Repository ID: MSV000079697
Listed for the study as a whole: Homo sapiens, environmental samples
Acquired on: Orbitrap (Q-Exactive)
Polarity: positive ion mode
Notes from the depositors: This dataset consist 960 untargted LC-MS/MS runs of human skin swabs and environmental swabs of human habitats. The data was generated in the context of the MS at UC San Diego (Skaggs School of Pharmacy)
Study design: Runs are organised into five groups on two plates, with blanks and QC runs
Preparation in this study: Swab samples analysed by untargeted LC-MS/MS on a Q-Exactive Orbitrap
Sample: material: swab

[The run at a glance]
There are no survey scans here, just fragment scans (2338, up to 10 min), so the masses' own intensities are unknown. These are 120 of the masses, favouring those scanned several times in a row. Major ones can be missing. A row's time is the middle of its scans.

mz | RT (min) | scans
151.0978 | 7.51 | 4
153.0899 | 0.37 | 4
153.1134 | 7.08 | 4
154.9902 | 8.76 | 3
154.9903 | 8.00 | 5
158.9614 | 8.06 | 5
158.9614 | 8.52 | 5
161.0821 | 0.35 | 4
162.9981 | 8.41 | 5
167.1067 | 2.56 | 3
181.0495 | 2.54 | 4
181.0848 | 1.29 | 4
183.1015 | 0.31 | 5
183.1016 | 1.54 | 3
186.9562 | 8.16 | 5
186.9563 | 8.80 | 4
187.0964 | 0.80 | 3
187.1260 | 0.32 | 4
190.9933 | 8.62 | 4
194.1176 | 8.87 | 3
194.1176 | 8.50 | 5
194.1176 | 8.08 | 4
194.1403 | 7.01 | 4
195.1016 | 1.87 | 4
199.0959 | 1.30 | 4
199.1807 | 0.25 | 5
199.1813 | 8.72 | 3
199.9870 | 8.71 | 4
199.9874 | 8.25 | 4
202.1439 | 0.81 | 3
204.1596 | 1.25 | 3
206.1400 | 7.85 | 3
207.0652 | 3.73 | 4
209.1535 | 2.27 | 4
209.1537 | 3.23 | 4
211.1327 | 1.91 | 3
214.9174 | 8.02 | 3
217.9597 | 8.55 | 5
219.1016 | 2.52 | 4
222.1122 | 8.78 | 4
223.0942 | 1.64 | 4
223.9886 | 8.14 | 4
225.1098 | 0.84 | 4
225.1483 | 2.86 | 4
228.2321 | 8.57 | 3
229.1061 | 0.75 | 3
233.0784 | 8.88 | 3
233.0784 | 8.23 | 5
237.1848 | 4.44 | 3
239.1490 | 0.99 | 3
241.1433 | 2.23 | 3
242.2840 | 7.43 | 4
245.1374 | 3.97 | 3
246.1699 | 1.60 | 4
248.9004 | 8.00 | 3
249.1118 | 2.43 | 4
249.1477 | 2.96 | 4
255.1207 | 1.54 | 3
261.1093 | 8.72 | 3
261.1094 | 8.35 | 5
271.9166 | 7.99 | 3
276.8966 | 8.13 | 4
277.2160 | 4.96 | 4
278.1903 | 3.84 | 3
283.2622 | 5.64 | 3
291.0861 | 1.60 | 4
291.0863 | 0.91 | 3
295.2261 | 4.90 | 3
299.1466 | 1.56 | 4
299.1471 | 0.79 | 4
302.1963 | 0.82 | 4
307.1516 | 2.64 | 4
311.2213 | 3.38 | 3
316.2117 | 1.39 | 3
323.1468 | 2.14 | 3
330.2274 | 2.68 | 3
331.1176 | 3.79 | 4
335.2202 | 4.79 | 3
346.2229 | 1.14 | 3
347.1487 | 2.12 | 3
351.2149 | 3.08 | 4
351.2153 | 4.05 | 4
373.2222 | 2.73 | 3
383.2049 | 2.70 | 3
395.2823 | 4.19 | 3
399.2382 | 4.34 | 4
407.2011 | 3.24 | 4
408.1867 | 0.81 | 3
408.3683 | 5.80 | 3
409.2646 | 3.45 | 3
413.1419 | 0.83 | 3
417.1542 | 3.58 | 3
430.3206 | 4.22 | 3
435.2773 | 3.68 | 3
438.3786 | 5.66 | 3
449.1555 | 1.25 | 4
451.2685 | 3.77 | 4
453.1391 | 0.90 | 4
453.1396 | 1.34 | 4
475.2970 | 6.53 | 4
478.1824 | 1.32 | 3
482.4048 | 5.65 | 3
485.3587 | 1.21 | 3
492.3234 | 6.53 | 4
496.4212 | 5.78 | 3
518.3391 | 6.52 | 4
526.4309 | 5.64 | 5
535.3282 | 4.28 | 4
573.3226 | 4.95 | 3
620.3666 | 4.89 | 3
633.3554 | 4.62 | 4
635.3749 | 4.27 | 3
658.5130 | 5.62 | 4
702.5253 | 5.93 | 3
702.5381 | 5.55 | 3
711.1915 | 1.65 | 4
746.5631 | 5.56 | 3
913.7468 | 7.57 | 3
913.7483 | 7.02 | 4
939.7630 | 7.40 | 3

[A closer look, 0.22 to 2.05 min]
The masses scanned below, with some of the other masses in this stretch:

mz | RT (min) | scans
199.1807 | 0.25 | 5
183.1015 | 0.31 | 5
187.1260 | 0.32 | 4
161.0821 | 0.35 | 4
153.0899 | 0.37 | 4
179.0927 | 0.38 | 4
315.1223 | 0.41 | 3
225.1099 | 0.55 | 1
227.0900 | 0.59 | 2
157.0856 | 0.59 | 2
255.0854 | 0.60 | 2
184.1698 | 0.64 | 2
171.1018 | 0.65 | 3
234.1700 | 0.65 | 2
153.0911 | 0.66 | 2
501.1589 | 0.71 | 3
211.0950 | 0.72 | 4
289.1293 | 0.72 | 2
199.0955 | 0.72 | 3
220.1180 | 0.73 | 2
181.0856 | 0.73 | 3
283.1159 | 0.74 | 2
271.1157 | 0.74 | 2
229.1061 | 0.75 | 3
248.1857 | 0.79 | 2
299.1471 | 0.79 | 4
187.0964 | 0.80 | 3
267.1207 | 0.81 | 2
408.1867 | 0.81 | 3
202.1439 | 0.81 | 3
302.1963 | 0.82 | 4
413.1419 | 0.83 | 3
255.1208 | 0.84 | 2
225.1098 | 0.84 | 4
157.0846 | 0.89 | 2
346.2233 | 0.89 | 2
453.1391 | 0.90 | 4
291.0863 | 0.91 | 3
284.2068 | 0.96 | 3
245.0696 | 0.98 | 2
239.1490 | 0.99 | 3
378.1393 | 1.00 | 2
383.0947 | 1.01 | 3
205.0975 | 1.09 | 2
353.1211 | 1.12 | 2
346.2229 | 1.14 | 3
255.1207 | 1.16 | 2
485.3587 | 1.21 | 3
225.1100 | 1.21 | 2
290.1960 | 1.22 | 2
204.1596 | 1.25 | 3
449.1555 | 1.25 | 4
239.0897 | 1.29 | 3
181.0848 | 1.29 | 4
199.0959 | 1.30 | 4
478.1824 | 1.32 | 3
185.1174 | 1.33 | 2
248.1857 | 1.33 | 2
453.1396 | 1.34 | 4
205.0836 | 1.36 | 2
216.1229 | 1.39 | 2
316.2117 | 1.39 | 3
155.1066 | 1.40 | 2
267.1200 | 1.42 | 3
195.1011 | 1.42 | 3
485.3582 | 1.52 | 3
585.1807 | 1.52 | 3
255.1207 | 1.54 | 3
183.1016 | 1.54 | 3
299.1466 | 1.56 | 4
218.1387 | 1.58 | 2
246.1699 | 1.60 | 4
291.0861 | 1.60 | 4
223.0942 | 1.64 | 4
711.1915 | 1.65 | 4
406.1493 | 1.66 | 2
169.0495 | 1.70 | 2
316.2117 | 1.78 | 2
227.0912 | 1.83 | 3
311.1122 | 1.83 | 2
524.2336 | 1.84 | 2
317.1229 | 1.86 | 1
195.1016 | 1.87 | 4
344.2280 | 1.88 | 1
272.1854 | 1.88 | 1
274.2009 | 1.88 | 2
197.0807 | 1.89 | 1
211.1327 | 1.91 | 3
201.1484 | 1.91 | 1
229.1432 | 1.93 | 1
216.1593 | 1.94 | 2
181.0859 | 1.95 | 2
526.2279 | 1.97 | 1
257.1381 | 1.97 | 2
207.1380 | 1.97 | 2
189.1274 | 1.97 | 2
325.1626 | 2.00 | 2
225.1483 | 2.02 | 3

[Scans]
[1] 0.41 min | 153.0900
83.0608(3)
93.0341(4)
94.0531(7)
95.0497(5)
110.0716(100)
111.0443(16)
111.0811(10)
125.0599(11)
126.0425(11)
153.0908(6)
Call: C9H13O2+; most likely C9H12O2 as [M+H]+. No structure assigned.

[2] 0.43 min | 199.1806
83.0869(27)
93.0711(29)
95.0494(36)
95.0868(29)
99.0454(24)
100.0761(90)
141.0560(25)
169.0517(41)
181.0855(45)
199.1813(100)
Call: Ion formula probably C11H23N2O+. This ion alone may not settle the call.

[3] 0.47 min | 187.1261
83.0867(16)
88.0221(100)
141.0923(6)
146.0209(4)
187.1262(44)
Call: Tentatively 3-cyclohexyl-1,1-dimethylthiourea, CN(C)C(=S)NC1CCCCC1 (C9H18N2S, [M+H]+).
Chance of each structure for C9H18N2S [M+H]+:
  3-cyclohexyl-1,1-dimethylthiourea, CN(C)C(=S)NC1CCCCC1, p=0.65
  none of these, p=0.35
Peaks:
  88.0221 C3H6NS+
  187.1262 C9H19N2S+ precursor

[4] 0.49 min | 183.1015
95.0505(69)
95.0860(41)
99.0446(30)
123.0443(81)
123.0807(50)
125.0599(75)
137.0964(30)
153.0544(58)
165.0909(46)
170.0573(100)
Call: C10H15O3+; most likely C10H14O3 as [M+H]+. No structure assigned.
Peaks:
  95.0860 C7H11+
  99.0446 C5H7O2+
  123.0443 C7H7O2+
  125.0599 C7H9O2+
  137.0964 C9H13O+
  153.0544 C8H9O3+
  165.0909 C10H13O2+

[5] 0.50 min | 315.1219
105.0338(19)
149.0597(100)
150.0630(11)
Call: Likely Diethylene glycol dibenzoate, O=C(OCCOCCOC(=O)c1ccccc1)c1ccccc1 or a close isomer (C18H18O5, [M+H]+).
Chance of each structure for C18H18O5 [M+H]+:
  Diethylene glycol dibenzoate, O=C(OCCOCCOC(=O)c1ccccc1)c1ccccc1, p=0.42
  none of these, p=0.58
Peaks:
  105.0338 C7H5O+
  149.0597 C9H9O2+

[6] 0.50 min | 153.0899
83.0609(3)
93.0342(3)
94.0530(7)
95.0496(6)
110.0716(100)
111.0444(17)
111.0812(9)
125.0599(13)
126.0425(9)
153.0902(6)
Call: C9H13O2+; most likely C9H12O2 as [M+H]+. No structure assigned.

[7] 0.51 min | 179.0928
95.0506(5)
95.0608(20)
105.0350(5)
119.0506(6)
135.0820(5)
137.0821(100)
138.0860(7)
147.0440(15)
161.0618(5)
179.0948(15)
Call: Ion formula probably C8H11N4O+. This scan alone may not settle the call.
Peaks:
  95.0608 C5H7N2+
  137.0821 C6H9N4+
  179.0948 C8H11N4O+ precursor

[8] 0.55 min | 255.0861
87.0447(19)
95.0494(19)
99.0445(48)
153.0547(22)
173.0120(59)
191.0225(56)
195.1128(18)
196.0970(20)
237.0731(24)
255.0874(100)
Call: Ion formula probably C12H15O6+. This scan alone may not settle the call.

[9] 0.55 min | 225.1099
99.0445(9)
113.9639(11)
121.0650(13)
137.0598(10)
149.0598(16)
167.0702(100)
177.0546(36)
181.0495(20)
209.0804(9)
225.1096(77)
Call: Ion formula probably C10H18NaO4+.

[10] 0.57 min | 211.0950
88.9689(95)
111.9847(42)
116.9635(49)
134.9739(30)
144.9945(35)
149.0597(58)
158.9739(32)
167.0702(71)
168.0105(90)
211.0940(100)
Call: Formula: undetermined. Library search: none.

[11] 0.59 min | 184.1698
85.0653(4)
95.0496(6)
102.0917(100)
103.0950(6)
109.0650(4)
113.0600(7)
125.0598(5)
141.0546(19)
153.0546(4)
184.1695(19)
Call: C11H22NO+; most likely C11H21NO as [M+H]+. No structure assigned.
Peaks:
  85.0653 C5H9O+
  95.0496 C6H7O+
  102.0917 C5H12NO+
  184.1695 C11H22NO+ precursor

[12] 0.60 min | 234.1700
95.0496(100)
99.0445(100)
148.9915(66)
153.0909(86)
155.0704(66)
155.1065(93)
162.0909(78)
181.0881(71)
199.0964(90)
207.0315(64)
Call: C11H24NO4+; most likely C11H20O4 as [M+NH4]+. No structure assigned. Some main peaks are unassigned, so the spectrum may be mixed.

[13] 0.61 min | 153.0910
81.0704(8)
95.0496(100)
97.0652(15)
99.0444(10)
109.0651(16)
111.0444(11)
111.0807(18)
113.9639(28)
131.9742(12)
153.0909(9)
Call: C9H13O2+; most likely C9H12O2 as [M+H]+. No structure assigned.
Peaks:
  81.0704 C6H9+
  95.0496 C6H7O+
  97.0652 C6H9O+
  99.0444 C5H7O2+
  109.0651 C7H9O+
  111.0444 C6H7O2+
  111.0807 C7H11O+

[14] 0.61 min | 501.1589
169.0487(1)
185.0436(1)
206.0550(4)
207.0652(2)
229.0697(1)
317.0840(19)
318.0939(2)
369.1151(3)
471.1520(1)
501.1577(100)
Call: Tentatively COc1cc(OC)c(OC2OC(COC3OCC(O)(CO)C3O)C(O)C(O)C2O)c(OC)c1 or a related isomer (C20H30O13, [M+Na]+).
Peaks:
  206.0550 C9H11NaO4+•
  207.0652 C11H11O4+
  317.0840 C11H18NaO9+
  369.1151 C15H22NaO9+
  501.1577 C20H30NaO13+ precursor

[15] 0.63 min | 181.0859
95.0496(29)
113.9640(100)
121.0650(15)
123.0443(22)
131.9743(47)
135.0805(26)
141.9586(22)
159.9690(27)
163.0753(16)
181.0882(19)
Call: Ion formula probably C10H13O3+.

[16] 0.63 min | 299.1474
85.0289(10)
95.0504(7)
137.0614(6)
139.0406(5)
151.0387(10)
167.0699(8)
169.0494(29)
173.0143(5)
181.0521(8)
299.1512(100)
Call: Formula candidates: C15H23O6+, score 0.57. If right, neutral C15H22O6, [M+H]+. If C15H23O6+: assigned ions: 169.0494 C8H9O4+, 167.0699 C9H11O3+, 151.0387 C8H7O3+, 85.0289 C4H5O2+. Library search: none.

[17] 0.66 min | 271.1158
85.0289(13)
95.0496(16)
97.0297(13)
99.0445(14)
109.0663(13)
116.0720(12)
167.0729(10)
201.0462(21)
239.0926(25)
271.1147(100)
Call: Small ions: 99.0445 C5H7O2+, 95.0496 C6H7O+, 85.0289 C4H5O2+. Formula: undetermined. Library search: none.

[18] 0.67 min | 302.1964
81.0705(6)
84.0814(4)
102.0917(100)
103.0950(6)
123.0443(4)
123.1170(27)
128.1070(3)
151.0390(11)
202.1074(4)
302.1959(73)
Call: [M+H]+ of C15H27NO5, probably CC1(C)CC(OC(=O)CCC(=O)O)CC(C)(C)N1CCO.
Chance of each structure for C15H27NO5 [M+H]+:
  CC1(C)CC(OC(=O)CCC(=O)O)CC(C)(C)N1CCO, p=0.71
  none of these, p=0.29
Peaks:
  81.0705 C6H9+
  102.0917 C5H12NO+
  123.1170 C9H15+
  151.0390 C8H7O3+
  202.1074 C9H16NO4+
  302.1959 C15H28NO5+ precursor

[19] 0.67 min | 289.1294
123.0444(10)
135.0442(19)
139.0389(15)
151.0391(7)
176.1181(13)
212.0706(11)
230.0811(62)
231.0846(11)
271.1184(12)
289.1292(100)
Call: C14H17N4O3+; most likely C14H16N4O3 as [M+H]+. No structure assigned.
Peaks:
  123.0444 C7H7O2+
  135.0442 C8H7O2+
  139.0389 C7H7O3+
  151.0391 C8H7O3+
  176.1181 C10H14N3+
  212.0706 C13H10NO2+
  230.0811 C13H12NO3+
  271.1184 C14H15N4O2+
  289.1292 C14H17N4O3+ precursor

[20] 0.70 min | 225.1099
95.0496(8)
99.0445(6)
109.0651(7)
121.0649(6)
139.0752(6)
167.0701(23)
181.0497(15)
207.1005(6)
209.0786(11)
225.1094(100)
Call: C10H18NaO4+; most likely C10H18O4 as [M+Na]+. No structure assigned.

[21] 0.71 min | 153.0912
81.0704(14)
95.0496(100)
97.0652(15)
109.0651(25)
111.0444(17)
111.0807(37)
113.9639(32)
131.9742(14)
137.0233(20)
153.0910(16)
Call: C9H13O2+; most likely C9H12O2 as [M+H]+. No structure assigned.
Peaks:
  81.0704 C6H9+
  95.0496 C6H7O+
  97.0652 C6H9O+
  109.0651 C7H9O+
  111.0444 C6H7O2+
  111.0807 C7H11O+

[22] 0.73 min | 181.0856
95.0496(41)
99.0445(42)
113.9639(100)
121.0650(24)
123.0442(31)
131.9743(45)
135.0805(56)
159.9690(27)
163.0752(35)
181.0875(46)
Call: Ion formula probably C10H13O3+.
Peaks:
  95.0496 C6H7O+
  99.0445 C5H7O2+
  121.0650 C8H9O+
  123.0442 C7H7O2+
  163.0752 C10H11O2+
  181.0875 C10H13O3+ precursor

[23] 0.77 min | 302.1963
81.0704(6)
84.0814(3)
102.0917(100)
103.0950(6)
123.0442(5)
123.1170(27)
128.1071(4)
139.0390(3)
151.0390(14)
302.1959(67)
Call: [M+H]+ of C15H27NO5, probably CC1(C)CC(OC(=O)CCC(=O)O)CC(C)(C)N1CCO.
Chance of each structure for C15H27NO5 [M+H]+:
  CC1(C)CC(OC(=O)CCC(=O)O)CC(C)(C)N1CCO, p=0.71
  none of these, p=0.29
Peaks:
  81.0704 C6H9+
  102.0917 C5H12NO+
  123.0442 C7H7O2+
  123.1170 C9H15+
  151.0390 C8H7O3+
  302.1959 C15H28NO5+ precursor

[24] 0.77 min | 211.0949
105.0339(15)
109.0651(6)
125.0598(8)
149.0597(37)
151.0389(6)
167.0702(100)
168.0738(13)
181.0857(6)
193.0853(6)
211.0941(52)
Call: Ion formula probably C9H16NaO4+. This scan alone may not settle the call.

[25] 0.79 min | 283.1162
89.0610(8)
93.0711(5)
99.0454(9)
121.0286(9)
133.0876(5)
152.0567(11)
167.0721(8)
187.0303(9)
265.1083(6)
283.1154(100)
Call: Formula: undetermined. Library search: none.

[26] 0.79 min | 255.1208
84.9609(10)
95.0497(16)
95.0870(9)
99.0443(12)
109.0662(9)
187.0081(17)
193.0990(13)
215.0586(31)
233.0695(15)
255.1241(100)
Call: Small ions: 99.0443 C5H7O2+. Formula: undetermined. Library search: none.

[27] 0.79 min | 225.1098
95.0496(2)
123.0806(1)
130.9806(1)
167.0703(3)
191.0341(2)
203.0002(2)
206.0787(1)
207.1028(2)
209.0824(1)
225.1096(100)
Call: C10H18NaO4+; most likely C10H18O4 as [M+Na]+. No structure assigned.

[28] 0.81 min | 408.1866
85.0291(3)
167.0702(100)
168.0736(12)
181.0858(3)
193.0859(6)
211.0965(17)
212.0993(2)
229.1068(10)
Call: Tentatively COc1cc(CC(O)CO)cc(OC)c1OC1OC(CO)C(O)C(O)C1O or a related isomer (C17H26O10, [M+NH4]+).
Peaks:
  167.0702 C9H11O3+
  193.0859 C11H13O3+
  211.0965 C11H15O4+
  229.1068 C11H17O5+

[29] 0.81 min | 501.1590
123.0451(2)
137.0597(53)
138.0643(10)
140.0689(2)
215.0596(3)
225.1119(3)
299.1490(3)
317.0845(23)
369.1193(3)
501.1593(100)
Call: Tentatively Kelampayoside A, COc1cc(OC2OC(COC3OCC(O)(CO)C3O)C(O)C(O)C2O)cc(OC)c1OC or a related isomer (C20H30O13, [M+Na]+).
Chance of each structure for C20H30O13 [M+Na]+:
  Kelampayoside A, COc1cc(OC2OC(COC3OCC(O)(CO)C3O)C(O)C(O)C2O)cc(OC)c1OC, p=0.10
  COc1cc(OC2OC(COC3OCC(O)C(O)C3O)C(O)C(O)C2O)cc(OC)c1OC, p=0.05
  none of these, p=0.85
Peaks:
  123.0451 C7H7O2+
  137.0597 C8H9O2+
  225.1119 C12H17O4+
  299.1490 C15H23O6+
  317.0845 C11H18NaO9+
  369.1193 C17H21O9+
  501.1593 C20H30NaO13+ precursor

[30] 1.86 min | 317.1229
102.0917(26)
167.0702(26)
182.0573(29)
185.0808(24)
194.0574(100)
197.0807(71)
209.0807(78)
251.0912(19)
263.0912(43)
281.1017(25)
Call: C14H21O8+; most likely C14H20O8 as [M+H]+. No structure assigned.
Peaks:
  167.0702 C9H11O3+
  182.0573 C9H10O4+•
  185.0808 C9H13O4+
  194.0574 C10H10O4+•
  197.0807 C10H13O4+
  209.0807 C11H13O4+
  251.0912 C13H15O5+
  263.0912 C14H15O5+
  281.1017 C14H17O6+

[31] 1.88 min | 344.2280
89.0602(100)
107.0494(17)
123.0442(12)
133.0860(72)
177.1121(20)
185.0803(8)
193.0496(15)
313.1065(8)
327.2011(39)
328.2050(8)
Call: C14H30O8, seen as [M+NH4]+; assigned to heptaethylene glycol, OCCOCCOCCOCCOCCOCCOCCO. Class: Organooxygen compounds.
Chance of each structure for C14H30O8 [M+NH4]+:
  heptaethylene glycol, OCCOCCOCCOCCOCCOCCOCCO, p=0.91
  none of these, p=0.09
Peaks:
  89.0602 C4H9O2+ (*CCOCCO)
  107.0494 C7H7O+
  123.0442 C7H7O2+
  177.1121 C8H17O4+ (*CCOCCOCCOCCO)
  185.0803 C9H13O4+
  327.2011 C14H31O8+

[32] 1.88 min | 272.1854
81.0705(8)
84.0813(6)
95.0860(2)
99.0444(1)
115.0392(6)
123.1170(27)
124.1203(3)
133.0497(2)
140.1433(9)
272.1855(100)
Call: C14H26NO4+; most likely C14H25NO4 as [M+H]+. No structure assigned.
Chance of each structure for C14H25NO4 [M+H]+:
  CC1(C)CC(OC(=O)CCCC(=O)O)CC(C)(C)N1, p=0.39
  COC(=O)CCC(=O)OC1CC(C)(C)NC(C)(C)C1, p=0.24
  CC(CC(=O)OC1CC(C)(C)NC(C)(C)C1)C(=O)O, p=0.05
  none of these, p=0.32
Peaks:
  81.0705 C6H9+
  84.0813 C5H10N+
  95.0860 C7H11+
  99.0444 C5H7O2+
  115.0392 C5H7O3+
  123.1170 C9H15+
  133.0497 C5H9O4+
  140.1433 C9H18N+
  272.1855 C14H26NO4+ precursor

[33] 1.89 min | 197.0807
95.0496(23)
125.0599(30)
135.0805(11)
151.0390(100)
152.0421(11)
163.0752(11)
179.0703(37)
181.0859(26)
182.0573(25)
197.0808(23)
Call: Ion formula C10H13O4+; adduct and structure open.
Peaks:
  95.0496 C6H7O+
  125.0599 C7H9O2+
  151.0390 C8H7O3+
  179.0703 C10H11O3+
  182.0573 C9H10O4+•
  197.0808 C10H13O4+ precursor

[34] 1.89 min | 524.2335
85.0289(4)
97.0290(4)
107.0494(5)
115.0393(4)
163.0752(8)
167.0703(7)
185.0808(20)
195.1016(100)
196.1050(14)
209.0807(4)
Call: C22H38NO13+; most likely C22H34O13 as [M+NH4]+. No structure assigned.
Peaks:
  107.0494 C7H7O+
  163.0752 C10H11O2+
  167.0703 C9H11O3+
  185.0808 C9H13O4+
  195.1016 C11H15O3+
  209.0807 C11H13O4+

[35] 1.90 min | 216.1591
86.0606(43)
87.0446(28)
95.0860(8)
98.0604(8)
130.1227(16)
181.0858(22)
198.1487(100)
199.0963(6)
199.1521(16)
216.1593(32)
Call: C11H22NO3+; most likely C11H21NO3 as [M+H]+. No structure assigned.
Peaks:
  86.0606 C4H8NO+
  87.0446 C4H7O2+
  95.0860 C7H11+
  98.0604 C5H8NO+
  130.1227 C7H16NO+
  198.1487 C11H20NO2+
  216.1593 C11H22NO3+ precursor

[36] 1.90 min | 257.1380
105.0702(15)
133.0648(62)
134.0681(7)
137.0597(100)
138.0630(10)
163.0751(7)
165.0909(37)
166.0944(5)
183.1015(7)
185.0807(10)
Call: C13H21O5+; most likely C13H20O5 as [M+H]+. No structure assigned.
Chance of each structure for C13H20O5 [M+H]+:
  2-[4-(3-Hydroxypropyl)-2-methoxyphenoxy]-1,3-propanediol, COc1cc(CCCO)ccc1OC(CO)CO, p=0.18
  none of these, p=0.82
Peaks:
  105.0702 C8H9+
  133.0648 C9H9O+
  137.0597 C8H9O2+
  163.0751 C10H11O2+
  165.0909 C10H13O2+
  183.1015 C10H15O3+
  185.0807 C9H13O4+

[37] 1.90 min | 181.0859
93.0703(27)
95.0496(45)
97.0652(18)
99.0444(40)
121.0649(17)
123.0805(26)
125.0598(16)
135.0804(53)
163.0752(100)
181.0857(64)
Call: Ion formula C10H13O3+; adduct and structure open.
Peaks:
  93.0703 C7H9+
  95.0496 C6H7O+
  97.0652 C6H9O+
  99.0444 C5H7O2+
  121.0649 C8H9O+
  125.0598 C7H9O2+
  163.0752 C10H11O2+
  181.0857 C10H13O3+ precursor

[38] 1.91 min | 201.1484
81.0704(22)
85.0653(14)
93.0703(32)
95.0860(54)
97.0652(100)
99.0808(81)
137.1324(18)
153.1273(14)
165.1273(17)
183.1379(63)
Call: C11H21O3+; most likely C11H20O3 as [M+H]+. No structure assigned.
Peaks:
  81.0704 C6H9+
  85.0653 C5H9O+
  93.0703 C7H9+
  95.0860 C7H11+
  97.0652 C6H9O+
  99.0808 C6H11O+
  137.1324 C10H17+
  153.1273 C10H17O+
  165.1273 C11H17O+
  183.1379 C11H19O2+

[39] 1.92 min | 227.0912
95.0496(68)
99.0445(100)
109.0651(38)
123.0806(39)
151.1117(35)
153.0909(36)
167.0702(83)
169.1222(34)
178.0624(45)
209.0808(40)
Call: Ion formula C11H15O5+; adduct and structure open.
Peaks:
  95.0496 C6H7O+
  99.0445 C5H7O2+
  109.0651 C7H9O+
  167.0702 C9H11O3+
  178.0624 C10H10O3+•
  209.0808 C11H13O4+

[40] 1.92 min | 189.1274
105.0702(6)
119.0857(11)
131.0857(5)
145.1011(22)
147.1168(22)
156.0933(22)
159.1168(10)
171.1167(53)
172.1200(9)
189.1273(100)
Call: Ion formula C13H17O+; adduct and structure open.
Peaks:
  105.0702 C8H9+
  119.0857 C9H11+
  131.0857 C10H11+
  145.1011 C11H13+
  147.1168 C11H15+
  156.0933 C12H12+•
  159.1168 C12H15+
  171.1167 C13H15+
  189.1273 C13H17O+ precursor

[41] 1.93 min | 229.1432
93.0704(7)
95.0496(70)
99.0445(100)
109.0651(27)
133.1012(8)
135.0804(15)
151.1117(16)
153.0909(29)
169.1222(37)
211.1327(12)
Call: Ion formula C12H21O4+; adduct and structure open.
Peaks:
  93.0704 C7H9+
  95.0496 C6H7O+
  99.0445 C5H7O2+
  109.0651 C7H9O+
  151.1117 C10H15O+
  169.1222 C10H17O2+
  211.1327 C12H19O3+

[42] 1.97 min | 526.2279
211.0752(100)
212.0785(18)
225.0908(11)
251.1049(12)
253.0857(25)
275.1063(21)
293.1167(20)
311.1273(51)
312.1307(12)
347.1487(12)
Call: C25H36NO11+; most likely C25H32O11 as [M+NH4]+. No structure assigned.
Peaks:
  211.0752 C14H11O2+
  225.0908 C15H13O2+
  253.0857 C16H13O3+
  275.1063 C19H15O2+
  347.1487 C19H23O6+

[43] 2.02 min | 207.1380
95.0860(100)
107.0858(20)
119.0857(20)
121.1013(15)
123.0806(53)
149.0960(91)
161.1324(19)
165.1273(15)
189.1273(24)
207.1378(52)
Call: Ion formula C13H19O2+; adduct and structure open.
Peaks:
  95.0860 C7H11+
  107.0858 C8H11+
  119.0857 C9H11+
  161.1324 C12H17+
  165.1273 C11H17O+
  189.1273 C13H17O+
  207.1378 C13H19O2+ precursor

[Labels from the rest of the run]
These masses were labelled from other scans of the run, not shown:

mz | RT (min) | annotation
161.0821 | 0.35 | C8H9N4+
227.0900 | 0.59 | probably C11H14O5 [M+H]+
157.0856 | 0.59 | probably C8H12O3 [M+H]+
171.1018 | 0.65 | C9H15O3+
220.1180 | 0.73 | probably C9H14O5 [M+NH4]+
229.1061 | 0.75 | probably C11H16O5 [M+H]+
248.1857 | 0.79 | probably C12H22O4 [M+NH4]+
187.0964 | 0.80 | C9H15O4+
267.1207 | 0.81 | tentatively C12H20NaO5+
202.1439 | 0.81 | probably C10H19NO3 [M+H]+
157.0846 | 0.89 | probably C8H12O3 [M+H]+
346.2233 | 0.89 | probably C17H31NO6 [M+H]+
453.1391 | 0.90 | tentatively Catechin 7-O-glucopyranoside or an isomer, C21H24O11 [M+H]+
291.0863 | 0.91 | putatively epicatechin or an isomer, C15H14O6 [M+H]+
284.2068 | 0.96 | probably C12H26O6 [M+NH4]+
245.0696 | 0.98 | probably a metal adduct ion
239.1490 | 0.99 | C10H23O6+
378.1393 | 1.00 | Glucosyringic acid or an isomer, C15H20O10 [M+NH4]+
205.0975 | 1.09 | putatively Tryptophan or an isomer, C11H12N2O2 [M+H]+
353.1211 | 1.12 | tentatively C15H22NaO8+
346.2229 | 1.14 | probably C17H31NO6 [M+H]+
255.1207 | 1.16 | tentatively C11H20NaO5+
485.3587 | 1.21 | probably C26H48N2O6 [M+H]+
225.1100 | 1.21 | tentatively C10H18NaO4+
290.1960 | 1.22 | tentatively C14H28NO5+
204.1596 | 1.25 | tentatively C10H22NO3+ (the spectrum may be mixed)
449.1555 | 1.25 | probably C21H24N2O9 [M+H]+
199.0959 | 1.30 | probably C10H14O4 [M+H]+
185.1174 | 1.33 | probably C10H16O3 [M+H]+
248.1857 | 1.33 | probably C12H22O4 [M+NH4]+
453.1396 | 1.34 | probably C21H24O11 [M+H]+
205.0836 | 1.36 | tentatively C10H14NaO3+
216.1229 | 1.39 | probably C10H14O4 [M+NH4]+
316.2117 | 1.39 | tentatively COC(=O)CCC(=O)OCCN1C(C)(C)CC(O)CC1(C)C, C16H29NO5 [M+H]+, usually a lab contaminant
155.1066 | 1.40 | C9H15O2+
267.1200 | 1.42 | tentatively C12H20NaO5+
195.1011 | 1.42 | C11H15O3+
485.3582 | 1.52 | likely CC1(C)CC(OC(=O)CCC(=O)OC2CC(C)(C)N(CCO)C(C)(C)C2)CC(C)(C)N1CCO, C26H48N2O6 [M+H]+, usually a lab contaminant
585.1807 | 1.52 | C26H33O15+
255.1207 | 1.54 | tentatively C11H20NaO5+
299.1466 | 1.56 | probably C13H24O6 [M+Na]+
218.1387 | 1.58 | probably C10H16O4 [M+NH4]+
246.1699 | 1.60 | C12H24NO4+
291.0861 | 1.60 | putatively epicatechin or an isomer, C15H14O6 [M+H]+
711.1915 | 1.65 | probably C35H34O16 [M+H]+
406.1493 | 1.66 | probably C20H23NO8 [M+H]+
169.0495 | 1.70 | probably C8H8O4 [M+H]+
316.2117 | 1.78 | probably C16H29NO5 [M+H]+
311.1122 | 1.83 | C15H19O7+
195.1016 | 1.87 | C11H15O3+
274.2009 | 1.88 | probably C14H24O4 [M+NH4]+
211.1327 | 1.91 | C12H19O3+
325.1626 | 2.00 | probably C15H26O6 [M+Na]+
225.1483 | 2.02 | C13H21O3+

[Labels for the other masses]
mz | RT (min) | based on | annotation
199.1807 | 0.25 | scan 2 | tentatively C11H23N2O+
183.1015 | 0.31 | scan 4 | probably C10H14O3 [M+H]+
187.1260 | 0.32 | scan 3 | tentatively 3-cyclohexyl-1,1-dimethylthiourea, C9H18N2S [M+H]+
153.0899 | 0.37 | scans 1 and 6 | probably C9H12O2 [M+H]+
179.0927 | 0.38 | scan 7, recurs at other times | tentatively C8H11N4O+ (perhaps background, or a peak's tail)
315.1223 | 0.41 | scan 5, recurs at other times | likely Diethylene glycol dibenzoate or an isomer, C18H18O5 [M+H]+, usually a lab contaminant (perhaps background, or a peak's tail)
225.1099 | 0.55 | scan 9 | tentatively C10H18NaO4+
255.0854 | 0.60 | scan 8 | tentatively C12H15O6+
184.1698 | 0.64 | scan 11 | probably C11H21NO [M+H]+
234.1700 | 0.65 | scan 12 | probably C11H20O4 [M+NH4]+ (the spectrum may be mixed)
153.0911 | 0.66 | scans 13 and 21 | probably C9H12O2 [M+H]+
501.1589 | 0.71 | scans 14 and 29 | tentatively COc1cc(OC)c(OC2OC(COC3OCC(O)(CO)C3O)C(O)C(O)C2O)c(OC)c1 or an isomer, C20H30O13 [M+Na]+
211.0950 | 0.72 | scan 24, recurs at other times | tentatively C9H16NaO4+ (perhaps background, or a peak's tail)
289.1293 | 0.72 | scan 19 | probably C14H16N4O3 [M+H]+
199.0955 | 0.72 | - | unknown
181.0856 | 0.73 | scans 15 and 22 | tentatively C10H13O3+
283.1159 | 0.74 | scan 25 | unknown
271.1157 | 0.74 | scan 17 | unknown
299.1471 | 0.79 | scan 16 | unknown
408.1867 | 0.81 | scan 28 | tentatively COc1cc(CC(O)CO)cc(OC)c1OC1OC(CO)C(O)C(O)C1O or an isomer, C17H26O10 [M+NH4]+
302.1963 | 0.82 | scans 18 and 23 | likely CC1(C)CC(OC(=O)CCC(=O)O)CC(C)(C)N1CCO, C15H27NO5 [M+H]+, usually a lab contaminant
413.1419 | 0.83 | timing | probably [M+Na]+ of the molecule that gives 408.1867 (tentatively COc1cc(CC(O)CO)cc(OC)c1OC1OC(CO)C(O)C(O)C1O or an isomer)
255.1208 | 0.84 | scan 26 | unknown
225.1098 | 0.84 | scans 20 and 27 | probably C10H18O4 [M+Na]+
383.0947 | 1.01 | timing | probably [M+Na]+ of the molecule that gives 378.1393 (Glucosyringic acid or an isomer)
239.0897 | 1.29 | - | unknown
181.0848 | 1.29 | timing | probably [M+H-H2O]+ of the molecule that gives 199.0959 (C10H14O4)
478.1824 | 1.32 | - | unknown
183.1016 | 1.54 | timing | probably [M+H-H2O]+ of the molecule that gives 218.1387 (C10H16O4)
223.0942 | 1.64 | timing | probably [M+Na]+ of the molecule that gives 218.1387 (C10H16O4)
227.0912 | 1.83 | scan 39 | C11H15O5+
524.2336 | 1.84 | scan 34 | probably C22H34O13 [M+NH4]+
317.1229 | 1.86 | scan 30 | probably C14H20O8 [M+H]+
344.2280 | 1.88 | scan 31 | heptaethylene glycol, C14H30O8 [M+NH4]+, usually a lab contaminant
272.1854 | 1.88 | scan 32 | probably C14H25NO4 [M+H]+
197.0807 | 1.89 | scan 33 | C10H13O4+
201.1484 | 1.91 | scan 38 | probably C11H20O3 [M+H]+
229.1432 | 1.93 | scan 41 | C12H21O4+
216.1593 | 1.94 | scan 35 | probably C11H21NO3 [M+H]+
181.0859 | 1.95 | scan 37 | C10H13O3+
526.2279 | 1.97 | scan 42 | probably C25H32O11 [M+NH4]+
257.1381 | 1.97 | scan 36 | probably C13H20O5 [M+H]+
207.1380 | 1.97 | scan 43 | C13H19O2+
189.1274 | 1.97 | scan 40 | C13H17O+

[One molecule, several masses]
- At 0.81 min, 2 masses probably come from one molecule, tentatively COc1cc(CC(O)CO)cc(OC)c1OC1OC(CO)C(O)C(O)C1O or an isomer (C17H26O10): 408.1867 [M+NH4]+ and 413.1419 [M+Na]+.
- At 1.00 min, 2 masses probably come from one molecule, Glucosyringic acid or an isomer (C15H20O10): 378.1393 [M+NH4]+ and 383.0947 [M+Na]+.
- At 1.30 min, 2 masses probably come from one molecule, C10H14O4: 199.0959 [M+H]+ and 181.0848 [M+H-H2O]+.
- At 1.58 min, 3 masses probably come from one molecule, C10H16O4: 218.1387 [M+NH4]+, 223.0942 [M+Na]+ and 183.1016 [M+H-H2O]+.